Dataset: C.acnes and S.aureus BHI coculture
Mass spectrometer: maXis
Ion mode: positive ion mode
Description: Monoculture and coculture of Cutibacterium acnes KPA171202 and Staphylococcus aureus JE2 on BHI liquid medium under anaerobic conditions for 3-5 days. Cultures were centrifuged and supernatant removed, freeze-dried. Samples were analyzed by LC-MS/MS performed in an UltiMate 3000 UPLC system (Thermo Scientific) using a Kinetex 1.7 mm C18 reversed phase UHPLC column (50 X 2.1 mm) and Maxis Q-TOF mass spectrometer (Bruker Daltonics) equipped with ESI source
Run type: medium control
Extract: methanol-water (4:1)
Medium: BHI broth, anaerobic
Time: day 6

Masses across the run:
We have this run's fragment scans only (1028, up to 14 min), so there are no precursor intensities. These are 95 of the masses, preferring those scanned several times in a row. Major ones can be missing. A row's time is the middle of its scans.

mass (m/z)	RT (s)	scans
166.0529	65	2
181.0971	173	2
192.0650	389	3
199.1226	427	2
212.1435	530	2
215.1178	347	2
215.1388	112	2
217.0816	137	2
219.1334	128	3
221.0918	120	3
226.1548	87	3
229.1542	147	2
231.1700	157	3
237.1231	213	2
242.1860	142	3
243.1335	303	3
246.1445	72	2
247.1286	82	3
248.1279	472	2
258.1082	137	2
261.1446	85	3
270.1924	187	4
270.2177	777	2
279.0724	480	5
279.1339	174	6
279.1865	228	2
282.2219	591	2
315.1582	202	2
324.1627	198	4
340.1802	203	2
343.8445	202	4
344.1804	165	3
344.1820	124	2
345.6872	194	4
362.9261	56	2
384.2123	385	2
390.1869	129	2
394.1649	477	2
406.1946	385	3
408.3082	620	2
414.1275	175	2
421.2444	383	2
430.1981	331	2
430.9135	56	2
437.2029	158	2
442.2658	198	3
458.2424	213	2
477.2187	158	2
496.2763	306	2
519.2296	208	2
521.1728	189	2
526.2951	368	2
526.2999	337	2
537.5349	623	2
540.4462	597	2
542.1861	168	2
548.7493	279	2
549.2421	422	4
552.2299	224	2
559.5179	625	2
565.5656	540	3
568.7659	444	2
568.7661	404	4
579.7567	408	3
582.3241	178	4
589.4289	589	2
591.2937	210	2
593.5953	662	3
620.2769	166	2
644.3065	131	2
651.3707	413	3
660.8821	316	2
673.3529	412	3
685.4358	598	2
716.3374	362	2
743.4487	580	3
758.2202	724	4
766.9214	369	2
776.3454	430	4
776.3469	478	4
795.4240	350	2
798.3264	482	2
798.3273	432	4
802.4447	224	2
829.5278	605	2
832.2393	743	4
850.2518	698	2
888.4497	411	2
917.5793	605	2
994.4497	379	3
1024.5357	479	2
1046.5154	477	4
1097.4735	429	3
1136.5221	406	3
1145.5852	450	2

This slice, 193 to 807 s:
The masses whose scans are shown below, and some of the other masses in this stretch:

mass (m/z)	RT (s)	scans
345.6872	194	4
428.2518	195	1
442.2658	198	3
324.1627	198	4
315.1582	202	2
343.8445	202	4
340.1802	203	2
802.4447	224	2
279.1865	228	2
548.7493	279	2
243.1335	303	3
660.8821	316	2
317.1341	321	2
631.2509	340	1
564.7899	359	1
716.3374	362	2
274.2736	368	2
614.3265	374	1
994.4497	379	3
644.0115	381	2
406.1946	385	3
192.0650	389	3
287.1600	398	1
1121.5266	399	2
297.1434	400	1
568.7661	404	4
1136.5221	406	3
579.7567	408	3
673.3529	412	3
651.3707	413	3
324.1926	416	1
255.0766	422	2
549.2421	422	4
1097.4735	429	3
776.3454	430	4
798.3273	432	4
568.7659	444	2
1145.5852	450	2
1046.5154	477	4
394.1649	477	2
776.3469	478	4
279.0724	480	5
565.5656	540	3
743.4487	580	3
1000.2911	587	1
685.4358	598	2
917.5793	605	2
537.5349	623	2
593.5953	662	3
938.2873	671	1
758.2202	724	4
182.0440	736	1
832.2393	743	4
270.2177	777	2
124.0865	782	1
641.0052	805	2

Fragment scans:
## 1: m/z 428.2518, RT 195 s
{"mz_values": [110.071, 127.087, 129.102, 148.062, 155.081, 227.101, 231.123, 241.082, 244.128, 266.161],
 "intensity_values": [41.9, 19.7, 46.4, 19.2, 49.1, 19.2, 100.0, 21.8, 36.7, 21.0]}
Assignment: Fragments with one fitting formula: 155.081 C7H11N2O2+, 129.102 C6H13N2O+, 110.071 C5H8N3+. Possible markers: 110.071 (histidine immonium).

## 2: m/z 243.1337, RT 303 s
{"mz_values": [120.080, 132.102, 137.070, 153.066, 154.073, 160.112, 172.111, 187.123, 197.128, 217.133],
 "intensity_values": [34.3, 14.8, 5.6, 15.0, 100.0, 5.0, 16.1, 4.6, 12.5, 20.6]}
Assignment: C11H19N2O4+; most likely C11H18N2O4 as [M+H]+. No structure assigned.
Ranked candidates for C11H18N2O4 [M+H]+:
CC(C)CC1NC(=O)C(CCC(=O)O)NC1=O, p=0.13
CC(CC1NC(=O)C(C(C)C)NC1=O)C(=O)O (in silico), p=0.05
Pyroglutamylleucine, CC(C)CC(NC(=O)C1CCC(=O)N1)C(=O)O, p=0.04
something else, p=0.78

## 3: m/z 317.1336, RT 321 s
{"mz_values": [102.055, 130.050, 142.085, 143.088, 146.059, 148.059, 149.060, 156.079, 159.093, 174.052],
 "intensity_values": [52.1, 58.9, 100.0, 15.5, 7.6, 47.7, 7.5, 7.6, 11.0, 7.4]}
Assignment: C13H21N2O7+; most likely C13H20N2O7 as [M+H]+. No structure assigned. Likely class: Carboxylic acids and derivatives.

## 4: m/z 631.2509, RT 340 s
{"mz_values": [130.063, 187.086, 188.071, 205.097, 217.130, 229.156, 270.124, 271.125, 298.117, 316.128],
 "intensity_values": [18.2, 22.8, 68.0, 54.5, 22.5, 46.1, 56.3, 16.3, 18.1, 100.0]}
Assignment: Fragment formulas: 316.128 C16H18N3O4+, 205.097 C11H13N2O2+, 188.071 C11H10NO2+. Ion formula probably C32H35N6O8+.

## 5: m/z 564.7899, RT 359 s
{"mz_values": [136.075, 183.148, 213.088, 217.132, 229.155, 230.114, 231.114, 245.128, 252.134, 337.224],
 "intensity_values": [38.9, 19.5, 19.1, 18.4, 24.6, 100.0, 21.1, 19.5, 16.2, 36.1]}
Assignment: Fragments with one fitting formula: 136.075 C8H10NO+. Possible markers: 136.075 (tyrosine immonium).

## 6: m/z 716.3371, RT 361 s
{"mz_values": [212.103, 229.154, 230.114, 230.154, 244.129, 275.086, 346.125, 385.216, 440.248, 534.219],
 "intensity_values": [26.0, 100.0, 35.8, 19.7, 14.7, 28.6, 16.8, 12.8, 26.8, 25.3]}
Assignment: Formula C38H43F2N7O5 ([M+H]+), rings plus double bonds: 20. No structure assigned.

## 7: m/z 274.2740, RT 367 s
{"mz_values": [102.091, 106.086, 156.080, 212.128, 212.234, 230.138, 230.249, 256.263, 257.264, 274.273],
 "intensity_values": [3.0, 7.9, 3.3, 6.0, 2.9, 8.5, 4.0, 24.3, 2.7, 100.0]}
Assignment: Peaks explained: 256.263 C16H34NO+, 106.086 C4H12NO2+, 102.091 C5H12NO+. Composition C16H36NO2+; not identified further.
Ranked candidates:
Palmitic acid, CCCCCCCCCCCCCCCC(=O)O as [M+NH4]+, p=0.25
Lauryldiethanolamine, CCCCCCCCCCCCN(CCO)CCO as [M+H]+, p=0.06
something else, p=0.69

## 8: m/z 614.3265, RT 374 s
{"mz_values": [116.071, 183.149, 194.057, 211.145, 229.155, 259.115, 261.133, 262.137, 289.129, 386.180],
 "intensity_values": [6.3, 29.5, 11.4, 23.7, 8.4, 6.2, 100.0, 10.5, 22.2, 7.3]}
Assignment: Ion formula probably C30H44N7O7+.

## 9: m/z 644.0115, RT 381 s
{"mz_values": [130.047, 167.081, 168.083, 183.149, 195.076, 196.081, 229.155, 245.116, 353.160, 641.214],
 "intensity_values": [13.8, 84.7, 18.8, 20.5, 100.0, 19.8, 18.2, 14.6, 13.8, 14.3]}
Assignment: Fragments with one fitting formula: 167.081 C8H11N2O2+.

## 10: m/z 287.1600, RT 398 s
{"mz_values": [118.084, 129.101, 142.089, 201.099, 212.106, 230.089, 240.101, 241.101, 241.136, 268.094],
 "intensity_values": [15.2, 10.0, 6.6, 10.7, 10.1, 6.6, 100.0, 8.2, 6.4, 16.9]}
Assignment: Not annotated.

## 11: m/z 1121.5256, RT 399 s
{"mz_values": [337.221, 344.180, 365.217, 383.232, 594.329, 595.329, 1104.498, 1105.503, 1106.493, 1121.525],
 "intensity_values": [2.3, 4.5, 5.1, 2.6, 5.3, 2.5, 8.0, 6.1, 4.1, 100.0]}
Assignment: Losses from the precursor: NH3 to 1104.498.

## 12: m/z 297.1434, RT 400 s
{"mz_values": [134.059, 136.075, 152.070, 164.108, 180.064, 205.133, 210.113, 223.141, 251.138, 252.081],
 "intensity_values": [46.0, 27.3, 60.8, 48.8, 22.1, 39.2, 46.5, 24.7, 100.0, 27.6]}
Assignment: Peaks explained: 251.138 C13H19N2O3+, 152.070 C8H10NO2+, 134.059 C8H8NO+. C14H21N2O5+; most likely C14H20N2O5 as [M+H]+. No structure assigned. Likely class: Carboxylic acids and derivatives.

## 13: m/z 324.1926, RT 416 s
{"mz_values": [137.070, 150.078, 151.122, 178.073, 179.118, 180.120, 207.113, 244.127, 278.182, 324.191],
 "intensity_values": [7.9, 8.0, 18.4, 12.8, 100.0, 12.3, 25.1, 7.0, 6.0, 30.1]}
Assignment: C16H26N3O4+; most likely C16H25N3O4 as [M+H]+. No structure assigned. Likely class: Carboxylic acids and derivatives.

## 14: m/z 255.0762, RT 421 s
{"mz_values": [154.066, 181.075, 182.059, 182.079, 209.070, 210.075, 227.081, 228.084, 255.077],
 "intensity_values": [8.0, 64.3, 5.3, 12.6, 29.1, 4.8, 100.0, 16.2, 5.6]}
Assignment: C14H11N2O3+; most likely C14H10N2O3 as [M+H]+. No structure assigned.
Ranked candidates for C14H10N2O3 [M+H]+:
9H-Pyrido(3,4-b)indole-3-carboxylic acid, 1-acetyl-, CC(=O)c1nc(C(=O)O)cc2c1[nH]c1ccccc12, p=0.15
O=C(O)c1cc2c([nH]c3ccccc32)c(C=CO)n1 (in silico), p=0.10
something else, p=0.75

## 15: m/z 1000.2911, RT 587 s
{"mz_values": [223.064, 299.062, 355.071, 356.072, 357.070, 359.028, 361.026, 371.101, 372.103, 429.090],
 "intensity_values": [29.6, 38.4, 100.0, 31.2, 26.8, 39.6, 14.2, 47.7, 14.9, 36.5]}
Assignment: Likely siloxane background ion.

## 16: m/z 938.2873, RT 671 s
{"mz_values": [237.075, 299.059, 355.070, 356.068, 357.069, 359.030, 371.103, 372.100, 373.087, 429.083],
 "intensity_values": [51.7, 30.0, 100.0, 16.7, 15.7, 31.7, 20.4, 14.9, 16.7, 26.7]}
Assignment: Likely siloxane background ion.

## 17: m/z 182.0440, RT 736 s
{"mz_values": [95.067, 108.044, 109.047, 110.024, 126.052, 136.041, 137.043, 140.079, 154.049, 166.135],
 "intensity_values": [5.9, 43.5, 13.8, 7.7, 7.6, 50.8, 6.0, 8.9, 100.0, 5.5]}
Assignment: Ion formula probably C8H8NO4+. This spectrum alone may not be enough to confirm it.

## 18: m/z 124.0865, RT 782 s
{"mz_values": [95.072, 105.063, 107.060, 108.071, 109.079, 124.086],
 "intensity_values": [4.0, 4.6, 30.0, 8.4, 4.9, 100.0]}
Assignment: C6H10N3+; most likely C6H9N3 as [M+H]+. No structure assigned.
Ranked candidates for C6H9N3 [M+H]+:
benzene-1,3,5-triamine, Nc1cc(N)cc(N)c1, p=0.38
benzene-1,2,4-triamine, Nc1ccc(N)c(N)c1, p=0.27
3-imidazol-2-ylidenepropan-1-amine, NCCC=C1N=CC=N1, p=0.06
something else, p=0.29

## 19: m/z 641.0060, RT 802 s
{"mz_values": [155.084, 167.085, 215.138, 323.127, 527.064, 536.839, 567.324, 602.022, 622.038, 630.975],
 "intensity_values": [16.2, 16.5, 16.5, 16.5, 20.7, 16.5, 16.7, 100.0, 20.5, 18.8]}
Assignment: Fragments with one fitting formula: 167.085 C13H11+, 155.084 C12H11+.

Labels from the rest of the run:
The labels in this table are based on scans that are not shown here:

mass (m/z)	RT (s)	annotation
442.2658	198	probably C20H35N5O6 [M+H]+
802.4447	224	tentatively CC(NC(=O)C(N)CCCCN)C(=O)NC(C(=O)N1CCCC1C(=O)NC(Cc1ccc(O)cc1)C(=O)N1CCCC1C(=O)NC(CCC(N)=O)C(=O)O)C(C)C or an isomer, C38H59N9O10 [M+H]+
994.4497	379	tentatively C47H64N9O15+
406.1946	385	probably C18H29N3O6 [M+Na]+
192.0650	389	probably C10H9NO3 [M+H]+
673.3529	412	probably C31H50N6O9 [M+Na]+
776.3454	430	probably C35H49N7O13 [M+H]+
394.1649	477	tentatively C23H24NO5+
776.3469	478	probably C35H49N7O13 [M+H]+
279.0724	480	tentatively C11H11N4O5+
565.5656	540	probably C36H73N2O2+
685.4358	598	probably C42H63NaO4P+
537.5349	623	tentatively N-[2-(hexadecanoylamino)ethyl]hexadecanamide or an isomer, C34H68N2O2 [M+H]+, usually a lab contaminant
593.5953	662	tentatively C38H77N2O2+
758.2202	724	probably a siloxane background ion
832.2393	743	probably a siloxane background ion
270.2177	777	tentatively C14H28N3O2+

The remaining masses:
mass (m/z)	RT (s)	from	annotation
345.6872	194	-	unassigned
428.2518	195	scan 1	unassigned
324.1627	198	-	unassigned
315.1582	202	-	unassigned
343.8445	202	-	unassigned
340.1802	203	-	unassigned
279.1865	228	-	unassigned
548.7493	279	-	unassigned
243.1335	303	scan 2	probably C11H18N2O4 [M+H]+
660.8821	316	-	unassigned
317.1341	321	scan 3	probably C13H20N2O7 [M+H]+
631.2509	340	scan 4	tentatively C32H35N6O8+
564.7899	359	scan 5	unassigned
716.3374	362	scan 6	probably C38H43F2N7O5 [M+H]+
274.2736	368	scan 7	C16H36NO2+
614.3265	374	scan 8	tentatively C30H44N7O7+
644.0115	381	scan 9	unassigned
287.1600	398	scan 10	unassigned
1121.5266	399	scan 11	unassigned
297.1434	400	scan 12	probably C14H20N2O5 [M+H]+
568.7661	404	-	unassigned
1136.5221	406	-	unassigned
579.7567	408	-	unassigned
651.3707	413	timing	probably [M+H]+ of the molecule that gives 673.3529 (C31H50N6O9)
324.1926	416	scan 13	probably C16H25N3O4 [M+H]+
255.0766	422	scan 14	probably C14H10N2O3 [M+H]+
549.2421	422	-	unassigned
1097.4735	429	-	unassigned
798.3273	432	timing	probably [M+Na]+ of the molecule that gives 776.3454 (C35H49N7O13)
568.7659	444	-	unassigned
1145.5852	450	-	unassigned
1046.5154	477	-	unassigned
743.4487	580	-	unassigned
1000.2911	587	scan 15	probably a siloxane background ion
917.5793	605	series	probably a PEG-type polymer or detergent, one of a series with steps of C2H4O
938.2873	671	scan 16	probably a siloxane background ion
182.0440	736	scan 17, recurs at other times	tentatively C8H8NO4+ (perhaps background, or a peak's tail)
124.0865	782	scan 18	probably C6H9N3 [M+H]+
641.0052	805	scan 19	unassigned

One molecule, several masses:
- At 412 s, 2 masses probably come from one molecule, C31H50N6O9: 673.3529 [M+Na]+ and 651.3707 [M+H]+.
- At 430 s, 2 masses probably come from one molecule, C35H49N7O13: 776.3454 [M+H]+ and 798.3273 [M+Na]+.